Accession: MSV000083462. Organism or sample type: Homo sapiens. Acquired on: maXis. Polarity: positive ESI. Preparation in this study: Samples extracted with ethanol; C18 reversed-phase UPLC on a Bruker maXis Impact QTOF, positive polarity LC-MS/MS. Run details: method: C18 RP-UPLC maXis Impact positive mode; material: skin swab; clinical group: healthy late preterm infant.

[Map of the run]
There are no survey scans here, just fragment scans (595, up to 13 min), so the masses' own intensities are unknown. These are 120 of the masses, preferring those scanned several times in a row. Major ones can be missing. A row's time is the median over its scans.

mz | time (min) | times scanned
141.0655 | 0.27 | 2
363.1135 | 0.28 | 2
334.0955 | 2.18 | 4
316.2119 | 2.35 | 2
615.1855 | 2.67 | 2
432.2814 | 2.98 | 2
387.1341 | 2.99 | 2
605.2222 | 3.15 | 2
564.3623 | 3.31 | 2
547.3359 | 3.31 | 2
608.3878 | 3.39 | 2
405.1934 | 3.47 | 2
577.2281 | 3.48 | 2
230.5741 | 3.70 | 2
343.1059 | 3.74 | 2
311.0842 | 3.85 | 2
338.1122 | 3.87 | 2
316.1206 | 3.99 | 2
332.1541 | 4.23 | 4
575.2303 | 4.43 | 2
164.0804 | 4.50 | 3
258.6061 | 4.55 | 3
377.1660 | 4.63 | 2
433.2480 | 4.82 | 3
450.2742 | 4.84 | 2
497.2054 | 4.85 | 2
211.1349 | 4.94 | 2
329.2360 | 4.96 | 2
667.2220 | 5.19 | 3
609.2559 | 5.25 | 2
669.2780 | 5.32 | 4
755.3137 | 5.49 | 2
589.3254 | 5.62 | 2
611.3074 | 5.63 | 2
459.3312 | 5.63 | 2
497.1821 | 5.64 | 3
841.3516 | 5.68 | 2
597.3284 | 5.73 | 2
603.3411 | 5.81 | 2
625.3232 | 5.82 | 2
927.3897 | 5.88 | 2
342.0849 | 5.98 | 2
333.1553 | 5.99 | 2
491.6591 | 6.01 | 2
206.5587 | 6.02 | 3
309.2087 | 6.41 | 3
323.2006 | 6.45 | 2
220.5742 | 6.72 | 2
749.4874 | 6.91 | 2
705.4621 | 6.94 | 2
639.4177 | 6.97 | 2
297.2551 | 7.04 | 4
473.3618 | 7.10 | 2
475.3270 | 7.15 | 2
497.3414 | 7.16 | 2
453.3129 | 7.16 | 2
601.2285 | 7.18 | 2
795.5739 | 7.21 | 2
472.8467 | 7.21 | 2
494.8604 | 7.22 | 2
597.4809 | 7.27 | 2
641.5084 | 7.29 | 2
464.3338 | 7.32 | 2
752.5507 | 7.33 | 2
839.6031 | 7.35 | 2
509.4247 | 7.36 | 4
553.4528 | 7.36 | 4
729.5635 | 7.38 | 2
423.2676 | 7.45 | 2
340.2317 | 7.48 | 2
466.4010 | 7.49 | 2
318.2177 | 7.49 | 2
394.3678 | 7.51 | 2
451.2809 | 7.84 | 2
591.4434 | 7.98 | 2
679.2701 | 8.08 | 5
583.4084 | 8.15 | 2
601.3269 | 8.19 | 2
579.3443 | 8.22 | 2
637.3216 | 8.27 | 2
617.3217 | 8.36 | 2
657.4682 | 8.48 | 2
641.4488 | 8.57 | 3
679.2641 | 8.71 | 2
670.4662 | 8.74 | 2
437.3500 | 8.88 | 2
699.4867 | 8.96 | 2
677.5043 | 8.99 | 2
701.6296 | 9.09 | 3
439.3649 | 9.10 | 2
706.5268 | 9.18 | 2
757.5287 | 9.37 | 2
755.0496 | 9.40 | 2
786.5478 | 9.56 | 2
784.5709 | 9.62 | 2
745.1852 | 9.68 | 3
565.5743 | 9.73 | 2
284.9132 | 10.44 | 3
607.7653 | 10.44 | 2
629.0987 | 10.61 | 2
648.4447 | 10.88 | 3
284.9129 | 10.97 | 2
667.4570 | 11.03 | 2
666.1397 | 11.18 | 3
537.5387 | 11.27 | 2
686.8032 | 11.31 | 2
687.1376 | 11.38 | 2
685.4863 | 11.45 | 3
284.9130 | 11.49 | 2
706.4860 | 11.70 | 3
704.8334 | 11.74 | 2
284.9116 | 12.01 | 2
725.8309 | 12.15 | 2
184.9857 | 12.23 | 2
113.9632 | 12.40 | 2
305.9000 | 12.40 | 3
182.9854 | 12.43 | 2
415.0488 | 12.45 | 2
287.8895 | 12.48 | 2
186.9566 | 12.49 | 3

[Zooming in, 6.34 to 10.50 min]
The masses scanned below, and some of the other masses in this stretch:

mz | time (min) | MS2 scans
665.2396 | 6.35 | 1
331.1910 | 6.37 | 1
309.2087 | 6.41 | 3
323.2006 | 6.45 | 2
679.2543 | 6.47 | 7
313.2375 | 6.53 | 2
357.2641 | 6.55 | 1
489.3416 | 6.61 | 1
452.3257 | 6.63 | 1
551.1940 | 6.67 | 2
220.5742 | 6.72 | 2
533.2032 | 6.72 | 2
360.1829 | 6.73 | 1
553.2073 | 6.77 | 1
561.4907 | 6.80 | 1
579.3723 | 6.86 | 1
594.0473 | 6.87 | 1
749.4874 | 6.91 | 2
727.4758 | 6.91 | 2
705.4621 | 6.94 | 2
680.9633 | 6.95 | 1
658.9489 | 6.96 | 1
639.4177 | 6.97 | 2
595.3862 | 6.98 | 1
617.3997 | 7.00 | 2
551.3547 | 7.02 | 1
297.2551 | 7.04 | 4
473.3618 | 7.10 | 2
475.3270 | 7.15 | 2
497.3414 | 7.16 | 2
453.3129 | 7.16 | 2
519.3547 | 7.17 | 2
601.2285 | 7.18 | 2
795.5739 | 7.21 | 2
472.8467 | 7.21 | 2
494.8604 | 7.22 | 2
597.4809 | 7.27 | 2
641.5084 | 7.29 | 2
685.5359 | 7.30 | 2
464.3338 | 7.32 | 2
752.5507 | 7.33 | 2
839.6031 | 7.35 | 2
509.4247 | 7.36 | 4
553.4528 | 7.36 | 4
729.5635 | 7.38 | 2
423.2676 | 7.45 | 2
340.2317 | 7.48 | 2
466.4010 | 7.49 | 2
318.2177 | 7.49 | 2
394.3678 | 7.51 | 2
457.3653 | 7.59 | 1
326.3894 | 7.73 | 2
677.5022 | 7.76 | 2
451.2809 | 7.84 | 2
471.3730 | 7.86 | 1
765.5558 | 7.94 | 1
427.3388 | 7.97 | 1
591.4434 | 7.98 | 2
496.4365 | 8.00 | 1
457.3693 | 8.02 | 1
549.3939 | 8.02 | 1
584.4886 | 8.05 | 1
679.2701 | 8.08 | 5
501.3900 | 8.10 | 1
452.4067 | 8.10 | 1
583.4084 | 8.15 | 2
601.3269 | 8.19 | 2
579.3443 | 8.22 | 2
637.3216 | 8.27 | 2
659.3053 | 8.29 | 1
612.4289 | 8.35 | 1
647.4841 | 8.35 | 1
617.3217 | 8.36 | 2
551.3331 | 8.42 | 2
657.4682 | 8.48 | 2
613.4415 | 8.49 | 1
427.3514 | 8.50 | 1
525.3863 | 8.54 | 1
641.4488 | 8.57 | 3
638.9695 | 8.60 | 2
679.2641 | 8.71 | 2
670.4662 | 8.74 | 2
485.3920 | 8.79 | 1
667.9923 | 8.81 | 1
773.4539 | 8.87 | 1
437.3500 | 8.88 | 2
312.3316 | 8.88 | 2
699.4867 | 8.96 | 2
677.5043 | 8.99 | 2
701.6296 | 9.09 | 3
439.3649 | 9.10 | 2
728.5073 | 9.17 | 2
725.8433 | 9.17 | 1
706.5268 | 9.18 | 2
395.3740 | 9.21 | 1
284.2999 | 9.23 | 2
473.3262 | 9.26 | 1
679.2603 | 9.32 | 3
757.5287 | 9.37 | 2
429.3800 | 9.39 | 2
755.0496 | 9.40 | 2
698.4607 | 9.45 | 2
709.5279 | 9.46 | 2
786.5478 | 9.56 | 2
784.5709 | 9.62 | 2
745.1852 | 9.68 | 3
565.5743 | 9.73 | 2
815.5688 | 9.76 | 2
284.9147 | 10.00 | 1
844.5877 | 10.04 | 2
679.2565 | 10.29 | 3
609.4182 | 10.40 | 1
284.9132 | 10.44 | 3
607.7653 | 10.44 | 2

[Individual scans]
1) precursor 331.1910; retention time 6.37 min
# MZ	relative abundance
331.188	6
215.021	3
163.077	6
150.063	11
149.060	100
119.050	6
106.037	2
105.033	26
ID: [M+Na]+ of C18H28O4; best candidate, uncertain: 2-(2-heptoxyethoxy)ethyl benzoate, CCCCCCCOCCOCCOC(=O)c1ccccc1. Estimated probability 0.58.
Fragment ions:
331.188 = precursor
163.077 = C10H11O2+
149.060 = C9H9O2+
119.050 = C8H7O+
Candidates for C18H28O4 [M+Na]+, with the chance of each:
2-(2-heptoxyethoxy)ethyl benzoate, CCCCCCCOCCOCCOC(=O)c1ccccc1, p=58%
something else, p=42%

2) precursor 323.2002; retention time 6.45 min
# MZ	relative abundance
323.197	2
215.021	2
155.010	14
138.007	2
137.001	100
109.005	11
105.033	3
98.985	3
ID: Ion C15H32O5P+, likely [M+H]+ of C15H31O5P; structure open. Estimated probability 0.79. Class: Organic phosphonic acids and derivatives.
Fragment ions:
323.197 = precursor
155.010 = C3H8O5P+
137.001 = C3H6O4P+
109.005 = C2H6O3P+
Candidates for C15H31O5P [M+H]+, with the chance of each:
butyl 3-dibutoxyphosphorylpropanoate, CCCCOC(=O)CCP(=O)(OCCCC)OCCCC, p=49%
something else, p=51%

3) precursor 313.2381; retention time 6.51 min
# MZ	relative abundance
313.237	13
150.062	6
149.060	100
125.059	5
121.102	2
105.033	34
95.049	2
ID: Candidate ion formulas, none certain: C18H33O4+ 0.65. If right, neutral C18H32O4, [M+H]+. Under C18H33O4+: assigned product ions: 149.060 C9H9O2+, 125.059 C7H9O2+, 105.033 C7H5O+.

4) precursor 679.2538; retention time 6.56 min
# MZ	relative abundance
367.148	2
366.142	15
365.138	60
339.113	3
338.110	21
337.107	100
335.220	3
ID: Ion C38H40NaO10+, likely [2M+Na]+ of C19H20O5; structure open. Another ion of the same compound would help confirm this. Estimated probability 0.70.

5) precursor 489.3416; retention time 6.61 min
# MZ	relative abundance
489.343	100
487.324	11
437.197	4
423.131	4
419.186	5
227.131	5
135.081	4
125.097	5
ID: Ion formula probably C24H50NaO8+. Another ion of the same compound would help confirm this.

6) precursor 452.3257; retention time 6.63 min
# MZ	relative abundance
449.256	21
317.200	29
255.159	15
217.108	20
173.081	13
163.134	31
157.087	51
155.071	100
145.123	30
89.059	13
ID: [M+NH4]+ of C22H42O8; best candidate, uncertain: Bis[2-(2-butoxyethoxy)ethyl] hexandioate, CCCCOCCOCCOC(=O)CCCCC(=O)OCCOCCOCCCC. Estimated probability 0.66.
Fragment ions:
217.108 = C10H17O5+
173.081 = C8H13O4+
163.134 = C8H19O3+
157.087 = C8H13O3+
155.071 = C8H11O3+
145.123 = C8H17O2+
89.059 = C4H9O2+
Candidates for C22H42O8 [M+NH4]+, with the chance of each:
Bis[2-(2-butoxyethoxy)ethyl] hexandioate, CCCCOCCOCCOC(=O)CCCCC(=O)OCCOCCOCCCC, p=66%
bis[2-[2-(2-methylpropoxy)ethoxy]ethyl] hexanedioate, CC(C)COCCOCCOC(=O)CCCCC(=O)OCCOCCOCC(C)C, p=5%
something else, p=29%

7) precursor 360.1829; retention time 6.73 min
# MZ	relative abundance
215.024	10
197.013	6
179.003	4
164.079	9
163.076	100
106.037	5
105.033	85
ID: [M+NH4]+ of C20H22O5; best candidate, uncertain: Di(propylene glycol) dibenzoate, CC(COCC(C)OC(=O)c1ccccc1)OC(=O)c1ccccc1. Estimated probability 0.62. Class: Benzene and substituted derivatives.
Fragment ions:
163.076 = C10H11O2+
105.033 = C7H5O+
Candidates for C20H22O5 [M+NH4]+, with the chance of each:
Di(propylene glycol) dibenzoate, CC(COCC(C)OC(=O)c1ccccc1)OC(=O)c1ccccc1, p=62%
2-(2-benzoyloxypropoxy)propyl benzoate, CC(COC(=O)c1ccccc1)OCC(C)OC(=O)c1ccccc1, p=14%
2-(1-benzoyloxypropan-2-yloxy)propyl benzoate, CC(COC(=O)c1ccccc1)OC(C)COC(=O)c1ccccc1, p=6%
3-(3-benzoyloxypropoxy)propyl benzoate, O=C(OCCCOCCCOC(=O)c1ccccc1)c1ccccc1, p=4%
something else, p=14%

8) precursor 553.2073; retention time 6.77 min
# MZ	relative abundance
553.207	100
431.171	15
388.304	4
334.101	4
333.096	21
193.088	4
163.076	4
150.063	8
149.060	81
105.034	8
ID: Ion C28H34NaO10+, likely [M+Na]+ of C28H34O10; structure open. Estimated probability 0.76.
Fragment ions:
553.207 = precursor
193.088 = C11H13O3+
163.076 = C10H11O2+
149.060 = C9H9O2+
105.034 = C7H5O+

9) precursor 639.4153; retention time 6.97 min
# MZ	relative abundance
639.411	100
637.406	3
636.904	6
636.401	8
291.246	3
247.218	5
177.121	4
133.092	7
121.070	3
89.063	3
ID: Ion formula probably C33H60NaO10+. This scan alone may not settle the call.

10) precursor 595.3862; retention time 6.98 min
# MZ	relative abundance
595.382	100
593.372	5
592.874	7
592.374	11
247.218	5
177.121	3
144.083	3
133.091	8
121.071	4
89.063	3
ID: Ion formula probably C31H56NaO9+. This scan alone may not settle the call.

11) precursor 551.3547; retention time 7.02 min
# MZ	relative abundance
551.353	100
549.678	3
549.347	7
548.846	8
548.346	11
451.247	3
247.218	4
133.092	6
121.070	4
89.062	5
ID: Ion formula probably C29H52NaO8+. Another ion of the same compound would help confirm this.

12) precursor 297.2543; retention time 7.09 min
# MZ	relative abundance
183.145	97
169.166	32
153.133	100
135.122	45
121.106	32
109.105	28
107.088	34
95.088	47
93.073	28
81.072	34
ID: Unassigned.

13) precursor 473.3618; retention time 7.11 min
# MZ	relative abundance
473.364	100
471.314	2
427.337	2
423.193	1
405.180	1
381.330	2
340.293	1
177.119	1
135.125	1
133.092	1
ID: Ion formula probably C30H49O4+. This scan alone may not settle the call.

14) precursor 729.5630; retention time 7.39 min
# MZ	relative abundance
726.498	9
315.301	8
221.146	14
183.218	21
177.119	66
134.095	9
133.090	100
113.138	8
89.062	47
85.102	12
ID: By mass alone: 85.102 C6H13+.

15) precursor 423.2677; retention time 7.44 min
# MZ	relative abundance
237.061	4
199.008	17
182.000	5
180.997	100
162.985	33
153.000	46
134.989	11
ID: Candidate ion formulas, none certain: C23H39N2O3S+ 0.14.

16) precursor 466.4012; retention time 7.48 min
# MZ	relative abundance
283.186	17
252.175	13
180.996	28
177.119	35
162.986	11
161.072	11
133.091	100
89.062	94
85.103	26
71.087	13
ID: By mass alone: 85.103 C6H13+, 71.087 C5H11+.

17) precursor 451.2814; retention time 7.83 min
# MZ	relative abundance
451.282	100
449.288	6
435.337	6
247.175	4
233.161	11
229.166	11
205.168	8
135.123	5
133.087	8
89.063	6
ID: The ion is C27H40NaO4+. Another ion of the same compound would help confirm this.

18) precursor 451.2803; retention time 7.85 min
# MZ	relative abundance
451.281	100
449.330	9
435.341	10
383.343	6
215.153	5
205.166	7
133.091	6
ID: Ion formula probably C27H40NaO4+. Another ion of the same compound would help confirm this.

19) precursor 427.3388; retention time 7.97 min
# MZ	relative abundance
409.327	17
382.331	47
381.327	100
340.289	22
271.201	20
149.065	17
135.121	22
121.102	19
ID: Mass differences fit H2O to 409.327. By mass alone: 121.102 C9H13+.

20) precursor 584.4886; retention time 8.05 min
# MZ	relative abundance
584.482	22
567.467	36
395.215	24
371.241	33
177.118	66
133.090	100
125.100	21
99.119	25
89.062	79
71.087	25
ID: Mass differences fit NH3 to 567.467. By mass alone: 89.062 C4H9O2+, 71.087 C5H11+.

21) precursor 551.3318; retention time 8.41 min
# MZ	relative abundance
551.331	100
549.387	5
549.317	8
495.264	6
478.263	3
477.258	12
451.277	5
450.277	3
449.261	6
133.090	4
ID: Ion formula probably C33H44FN2O4+. This scan alone may not settle the call. Estimated probability 0.70.
Fragment ions:
551.331 = precursor
495.264 = C29H36FN2O4+
477.258 = C29H34FN2O3+
Candidates for C33H43FN2O4 [M+H]+, with the chance of each:
Cc1nc2c(cc(C3CCC(C)(C)CC3)n2C)c(-c2cc(F)c3c(c2C)CCCO3)c1C(OC(C)(C)C)C(=O)O, p=27%
something else, p=73%

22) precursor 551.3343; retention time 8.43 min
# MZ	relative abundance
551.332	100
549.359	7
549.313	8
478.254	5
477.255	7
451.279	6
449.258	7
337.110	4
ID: Ion formula probably C33H44FN2O4+. This scan alone may not settle the call. Estimated probability 0.71.
Fragment ions:
551.332 = precursor
477.255 = C29H34FN2O3+
Candidates for C33H43FN2O4 [M+H]+, with the chance of each:
Cc1nc2c(cc(C3CCC(C)(C)CC3)n2C)c(-c2cc(F)c3c(c2C)CCCO3)c1C(OC(C)(C)C)C(=O)O, p=27%
something else, p=73%

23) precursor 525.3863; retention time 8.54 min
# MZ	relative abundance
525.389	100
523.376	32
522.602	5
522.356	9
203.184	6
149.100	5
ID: Candidate ion formulas, none certain: C33H53N2OS+ 0.10.

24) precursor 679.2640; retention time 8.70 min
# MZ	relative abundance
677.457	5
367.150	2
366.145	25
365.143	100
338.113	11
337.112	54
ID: Candidate ion formulas, none certain: C33H43O15+ 0.24.

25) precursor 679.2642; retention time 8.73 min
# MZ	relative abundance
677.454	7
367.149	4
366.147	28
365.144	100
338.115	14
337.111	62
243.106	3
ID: Candidate ion formulas, none certain: C33H43O15+ 0.22.

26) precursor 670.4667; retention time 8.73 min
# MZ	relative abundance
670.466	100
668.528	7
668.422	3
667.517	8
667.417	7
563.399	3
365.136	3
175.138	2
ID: Ion formula probably C38H65NNaO7+. Another ion of the same compound would help confirm this.

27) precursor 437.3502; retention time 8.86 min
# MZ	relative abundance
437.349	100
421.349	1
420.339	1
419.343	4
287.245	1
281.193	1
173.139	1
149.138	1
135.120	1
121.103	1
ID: Mass differences fit H2O to 419.343. By mass alone: 149.138 C5H17N4O+, 121.103 C9H13+. Candidate ion formulas, none certain: C24H45N4O3+ 0.28.

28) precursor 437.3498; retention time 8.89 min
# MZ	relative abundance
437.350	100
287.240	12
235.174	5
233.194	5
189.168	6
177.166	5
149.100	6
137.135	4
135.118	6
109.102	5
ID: By mass alone: 135.118 C10H15+, 109.102 C8H13+.

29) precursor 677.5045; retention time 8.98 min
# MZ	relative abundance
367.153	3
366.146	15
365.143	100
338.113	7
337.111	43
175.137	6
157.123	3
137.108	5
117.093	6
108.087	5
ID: Ion formula probably C37H70N2NaO7+. This scan alone may not settle the call.

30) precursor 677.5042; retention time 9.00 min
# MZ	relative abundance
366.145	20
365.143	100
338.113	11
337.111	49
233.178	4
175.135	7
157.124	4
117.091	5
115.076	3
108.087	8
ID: Ion formula probably C37H70N2NaO7+. This scan alone may not settle the call.

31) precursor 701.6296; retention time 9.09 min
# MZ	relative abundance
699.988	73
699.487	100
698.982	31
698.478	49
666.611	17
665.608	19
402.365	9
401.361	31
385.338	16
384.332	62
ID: Mass differences fit 2 H2O to 665.608.

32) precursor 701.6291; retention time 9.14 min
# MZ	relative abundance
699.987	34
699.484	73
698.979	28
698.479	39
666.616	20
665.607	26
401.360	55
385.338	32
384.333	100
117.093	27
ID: Mass differences fit 2 H2O to 665.607.

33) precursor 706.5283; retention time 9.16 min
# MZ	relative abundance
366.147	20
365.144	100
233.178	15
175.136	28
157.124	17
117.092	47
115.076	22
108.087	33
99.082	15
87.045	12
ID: By mass alone: 99.082 C6H11O+, 87.045 C4H7O2+.

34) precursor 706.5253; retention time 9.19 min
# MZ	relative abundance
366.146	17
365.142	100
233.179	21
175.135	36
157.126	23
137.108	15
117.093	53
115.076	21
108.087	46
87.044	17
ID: Ion formula probably C41H73NO6P+. Another ion of the same compound would help confirm this.

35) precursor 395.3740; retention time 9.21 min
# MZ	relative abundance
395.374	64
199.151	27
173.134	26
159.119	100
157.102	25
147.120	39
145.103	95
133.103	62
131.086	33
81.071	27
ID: By mass alone: 81.071 C6H9+.

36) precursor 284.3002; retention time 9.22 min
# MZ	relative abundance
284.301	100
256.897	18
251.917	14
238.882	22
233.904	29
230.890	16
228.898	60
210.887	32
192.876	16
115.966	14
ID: Reads as inorganic or metal-containing ion. Estimated probability 0.80.

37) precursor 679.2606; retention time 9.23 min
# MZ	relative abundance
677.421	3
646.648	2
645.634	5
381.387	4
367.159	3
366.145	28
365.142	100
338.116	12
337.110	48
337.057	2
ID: Candidate ion formulas, none certain: C33H43O15+ 0.40.

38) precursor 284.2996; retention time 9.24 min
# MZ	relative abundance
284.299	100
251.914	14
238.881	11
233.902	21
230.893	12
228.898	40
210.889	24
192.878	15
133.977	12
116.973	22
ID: Reads as inorganic or metal-containing ion. Estimated probability 0.80.

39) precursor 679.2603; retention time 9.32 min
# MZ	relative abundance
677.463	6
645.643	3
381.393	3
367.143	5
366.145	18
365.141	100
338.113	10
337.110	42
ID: Candidate ion formulas, none certain: C33H43O15+ 0.40; C31H44NaO15+ 0.12.

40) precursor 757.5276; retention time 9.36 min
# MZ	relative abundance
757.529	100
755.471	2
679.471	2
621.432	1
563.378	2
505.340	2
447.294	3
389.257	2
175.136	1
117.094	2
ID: Ion formula probably C42H75N2NaO6P+. Another ion of the same compound would help confirm this. Estimated probability 0.87.

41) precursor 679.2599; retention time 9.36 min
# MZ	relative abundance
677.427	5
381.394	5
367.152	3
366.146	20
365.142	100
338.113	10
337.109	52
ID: Candidate ion formulas, none certain: C33H43O15+ 0.40.

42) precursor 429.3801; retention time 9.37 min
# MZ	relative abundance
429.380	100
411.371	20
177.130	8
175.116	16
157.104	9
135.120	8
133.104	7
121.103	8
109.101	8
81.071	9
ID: Mass differences fit H2O to 411.371. By mass alone: 121.103 C9H13+, 81.071 C6H9+.

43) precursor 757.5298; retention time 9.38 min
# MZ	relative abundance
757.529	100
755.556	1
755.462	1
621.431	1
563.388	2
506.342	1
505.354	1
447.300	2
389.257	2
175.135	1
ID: Ion formula probably C42H75N2NaO6P+. Another ion of the same compound would help confirm this. Estimated probability 0.85.

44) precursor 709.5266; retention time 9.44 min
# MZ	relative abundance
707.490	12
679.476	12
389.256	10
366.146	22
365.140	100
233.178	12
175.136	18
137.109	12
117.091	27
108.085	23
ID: By mass alone: 137.109 C8H13N2+.

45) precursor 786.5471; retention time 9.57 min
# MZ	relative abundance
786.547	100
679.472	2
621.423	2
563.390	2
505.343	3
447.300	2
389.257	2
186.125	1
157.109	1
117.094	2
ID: Tentatively the lipid PC O-36:6 (C44H78NO7P, [M+Na]+). Another ion of the same compound would help confirm this. Estimated probability 0.61.
Fragment ions:
786.547 = precursor
186.125 = C11H17NNa+

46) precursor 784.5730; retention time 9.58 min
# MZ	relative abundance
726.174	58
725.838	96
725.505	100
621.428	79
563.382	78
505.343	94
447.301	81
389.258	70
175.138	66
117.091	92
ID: Ion formula probably C44H83NO6PS+. This scan alone may not settle the call. Estimated probability 0.57.
Fragment ions:
117.091 = C6H13O2+

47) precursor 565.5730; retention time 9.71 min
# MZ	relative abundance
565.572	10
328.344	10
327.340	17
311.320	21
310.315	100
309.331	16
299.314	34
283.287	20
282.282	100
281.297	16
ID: [M+H]+ of C36H72N2O2; probably N-[2-(hexadecanoylamino)ethyl]octadecanamide, CCCCCCCCCCCCCCCCCC(=O)NCCNC(=O)CCCCCCCCCCCCCCC or a near isomer. Estimated probability 0.72.
Fragment ions:
565.572 = precursor
327.340 = C20H43N2O+
310.315 = C20H40NO+
282.282 = C18H36NO+
281.297 = C18H37N2+

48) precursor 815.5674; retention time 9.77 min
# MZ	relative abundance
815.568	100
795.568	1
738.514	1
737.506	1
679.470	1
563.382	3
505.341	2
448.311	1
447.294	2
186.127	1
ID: Ion formula probably C46H81NaO8P+. Another ion of the same compound would help confirm this. Estimated probability 0.55.
Fragment ions:
737.506 = C40H75NaO8P+

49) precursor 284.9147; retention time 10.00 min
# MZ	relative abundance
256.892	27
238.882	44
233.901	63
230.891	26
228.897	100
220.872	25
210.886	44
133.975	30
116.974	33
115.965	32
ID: Reads as inorganic or metal-containing ion. Estimated probability 0.80.

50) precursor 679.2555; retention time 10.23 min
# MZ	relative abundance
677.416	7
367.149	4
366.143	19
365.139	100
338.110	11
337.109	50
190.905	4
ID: Candidate ion formulas, none certain: C33H43O15+ 0.14; C40H39O10+ 0.08.

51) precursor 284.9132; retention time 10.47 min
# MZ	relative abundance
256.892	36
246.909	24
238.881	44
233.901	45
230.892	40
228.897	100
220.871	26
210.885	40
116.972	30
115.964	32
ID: Reads as inorganic or metal-containing ion. Estimated probability 0.80.

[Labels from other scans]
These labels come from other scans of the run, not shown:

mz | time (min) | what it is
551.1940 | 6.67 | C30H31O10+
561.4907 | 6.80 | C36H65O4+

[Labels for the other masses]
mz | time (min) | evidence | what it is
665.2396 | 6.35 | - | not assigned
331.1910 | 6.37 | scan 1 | tentatively 2-(2-heptoxyethoxy)ethyl benzoate, C18H28O4 [M+Na]+, usually a lab contaminant
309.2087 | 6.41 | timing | probably [M+H]+ of the molecule that gives 331.1910 (tentatively 2-(2-heptoxyethoxy)ethyl benzoate), usually a lab contaminant
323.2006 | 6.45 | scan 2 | probably C15H31O5P [M+H]+
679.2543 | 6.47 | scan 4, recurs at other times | probably C19H20O5 [2M+Na]+ (perhaps background, or a peak's tail)
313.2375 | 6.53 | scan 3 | not assigned
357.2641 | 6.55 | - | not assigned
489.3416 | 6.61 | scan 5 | tentatively C24H50NaO8+
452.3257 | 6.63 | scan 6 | tentatively Bis[2-(2-butoxyethoxy)ethyl] hexandioate, C22H42O8 [M+NH4]+, usually a lab contaminant
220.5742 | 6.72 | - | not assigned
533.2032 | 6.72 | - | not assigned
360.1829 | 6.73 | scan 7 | tentatively Di(propylene glycol) dibenzoate, C20H22O5 [M+NH4]+, usually a lab contaminant
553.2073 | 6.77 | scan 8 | probably C28H34O10 [M+Na]+
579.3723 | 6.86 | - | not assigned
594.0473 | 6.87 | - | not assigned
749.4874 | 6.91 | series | likely a PEG-type polymer or detergent, in a series with steps of C2H4O
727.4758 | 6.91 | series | likely a PEG-type polymer or detergent, in a series with steps of C2H4O
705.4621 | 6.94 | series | likely a PEG-type polymer or detergent, in a series with steps of C2H4O
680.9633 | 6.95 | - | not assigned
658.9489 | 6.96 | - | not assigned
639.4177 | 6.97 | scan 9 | tentatively C33H60NaO10+
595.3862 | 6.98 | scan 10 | tentatively C31H56NaO9+
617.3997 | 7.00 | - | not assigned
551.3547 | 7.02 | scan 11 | tentatively C29H52NaO8+
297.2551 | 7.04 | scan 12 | not assigned
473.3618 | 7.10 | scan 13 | tentatively C30H49O4+
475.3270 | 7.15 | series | likely a PEG-type polymer or detergent, in a series with steps of C2H4O
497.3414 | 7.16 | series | likely a PEG-type polymer or detergent, in a series with steps of C2H4O
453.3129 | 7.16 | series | likely a PEG-type polymer or detergent, in a series with steps of C2H4O
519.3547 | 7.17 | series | likely a PEG-type polymer or detergent, in a series with steps of C2H4O
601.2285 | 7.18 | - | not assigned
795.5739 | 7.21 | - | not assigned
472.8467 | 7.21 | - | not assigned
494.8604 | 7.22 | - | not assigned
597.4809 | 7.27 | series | likely a PEG-type polymer or detergent, in a series with steps of C2H4O
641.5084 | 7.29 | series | likely a PEG-type polymer or detergent, in a series with steps of C2H4O
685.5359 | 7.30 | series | likely a PEG-type polymer or detergent, in a series with steps of C2H4O
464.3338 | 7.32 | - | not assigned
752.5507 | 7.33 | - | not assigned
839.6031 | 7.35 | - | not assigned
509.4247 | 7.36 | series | likely a PEG-type polymer or detergent, in a series with steps of C2H4O
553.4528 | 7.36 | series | likely a PEG-type polymer or detergent, in a series with steps of C2H4O
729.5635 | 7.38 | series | likely a PEG-type polymer or detergent, in a series with steps of C2H4O
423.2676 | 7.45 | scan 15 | not assigned
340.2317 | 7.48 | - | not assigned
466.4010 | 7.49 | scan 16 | not assigned
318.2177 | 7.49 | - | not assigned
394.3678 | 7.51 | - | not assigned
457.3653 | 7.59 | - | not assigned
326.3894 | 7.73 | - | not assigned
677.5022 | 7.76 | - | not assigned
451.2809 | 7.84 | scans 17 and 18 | probably C27H40NaO4+
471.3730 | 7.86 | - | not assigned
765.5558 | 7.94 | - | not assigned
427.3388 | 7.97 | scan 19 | not assigned
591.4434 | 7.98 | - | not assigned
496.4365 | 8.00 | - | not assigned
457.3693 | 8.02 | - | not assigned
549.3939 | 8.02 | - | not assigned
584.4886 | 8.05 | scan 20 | not assigned
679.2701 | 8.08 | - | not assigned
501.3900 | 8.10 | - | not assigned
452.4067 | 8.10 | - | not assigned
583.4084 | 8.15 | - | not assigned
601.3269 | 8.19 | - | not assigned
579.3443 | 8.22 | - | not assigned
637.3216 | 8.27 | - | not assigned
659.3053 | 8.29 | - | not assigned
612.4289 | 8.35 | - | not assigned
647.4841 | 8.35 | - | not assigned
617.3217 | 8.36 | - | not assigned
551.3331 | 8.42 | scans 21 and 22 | tentatively C33H44FN2O4+
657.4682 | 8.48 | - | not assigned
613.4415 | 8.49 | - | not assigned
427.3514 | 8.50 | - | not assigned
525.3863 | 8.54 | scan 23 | not assigned
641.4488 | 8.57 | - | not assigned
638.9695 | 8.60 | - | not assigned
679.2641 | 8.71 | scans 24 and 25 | not assigned
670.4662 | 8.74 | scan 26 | tentatively C38H65NNaO7+
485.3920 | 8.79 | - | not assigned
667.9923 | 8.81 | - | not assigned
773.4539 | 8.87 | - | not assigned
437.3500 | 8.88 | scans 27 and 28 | not assigned
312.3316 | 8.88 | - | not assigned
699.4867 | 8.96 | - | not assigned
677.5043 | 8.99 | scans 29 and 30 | tentatively C37H70N2NaO7+
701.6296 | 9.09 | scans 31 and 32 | not assigned
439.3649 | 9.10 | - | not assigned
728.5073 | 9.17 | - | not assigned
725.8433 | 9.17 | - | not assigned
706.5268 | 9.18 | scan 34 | tentatively C41H73NO6P+
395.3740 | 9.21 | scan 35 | not assigned
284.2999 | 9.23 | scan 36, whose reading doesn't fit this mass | not assigned
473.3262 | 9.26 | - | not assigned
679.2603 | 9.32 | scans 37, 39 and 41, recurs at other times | not assigned (perhaps background, or a peak's tail)
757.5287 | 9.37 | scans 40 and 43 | tentatively C42H75N2NaO6P+
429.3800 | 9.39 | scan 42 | not assigned
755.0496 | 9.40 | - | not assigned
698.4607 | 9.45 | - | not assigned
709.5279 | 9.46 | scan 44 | not assigned
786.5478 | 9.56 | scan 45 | tentatively PC O-36:6, C44H78NO7P [M+Na]+
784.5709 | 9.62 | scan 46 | tentatively C44H83NO6PS+
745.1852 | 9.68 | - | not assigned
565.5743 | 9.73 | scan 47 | likely N-[2-(hexadecanoylamino)ethyl]octadecanamide or an isomer, C36H72N2O2 [M+H]+, usually a lab contaminant
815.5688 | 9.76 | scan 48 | tentatively C46H81NaO8P+
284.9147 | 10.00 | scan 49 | probably an inorganic or metal-containing ion
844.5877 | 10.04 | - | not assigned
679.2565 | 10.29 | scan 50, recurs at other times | not assigned (perhaps background, or a peak's tail)
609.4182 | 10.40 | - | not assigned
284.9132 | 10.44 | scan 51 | probably an inorganic or metal-containing ion
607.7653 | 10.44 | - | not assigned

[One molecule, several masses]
- At 6.37 min, 2 masses probably come from one molecule, tentatively 2-(2-heptoxyethoxy)ethyl benzoate (C18H28O4), usually a lab contaminant: 331.1910 [M+Na]+ and 309.2087 [M+H]+.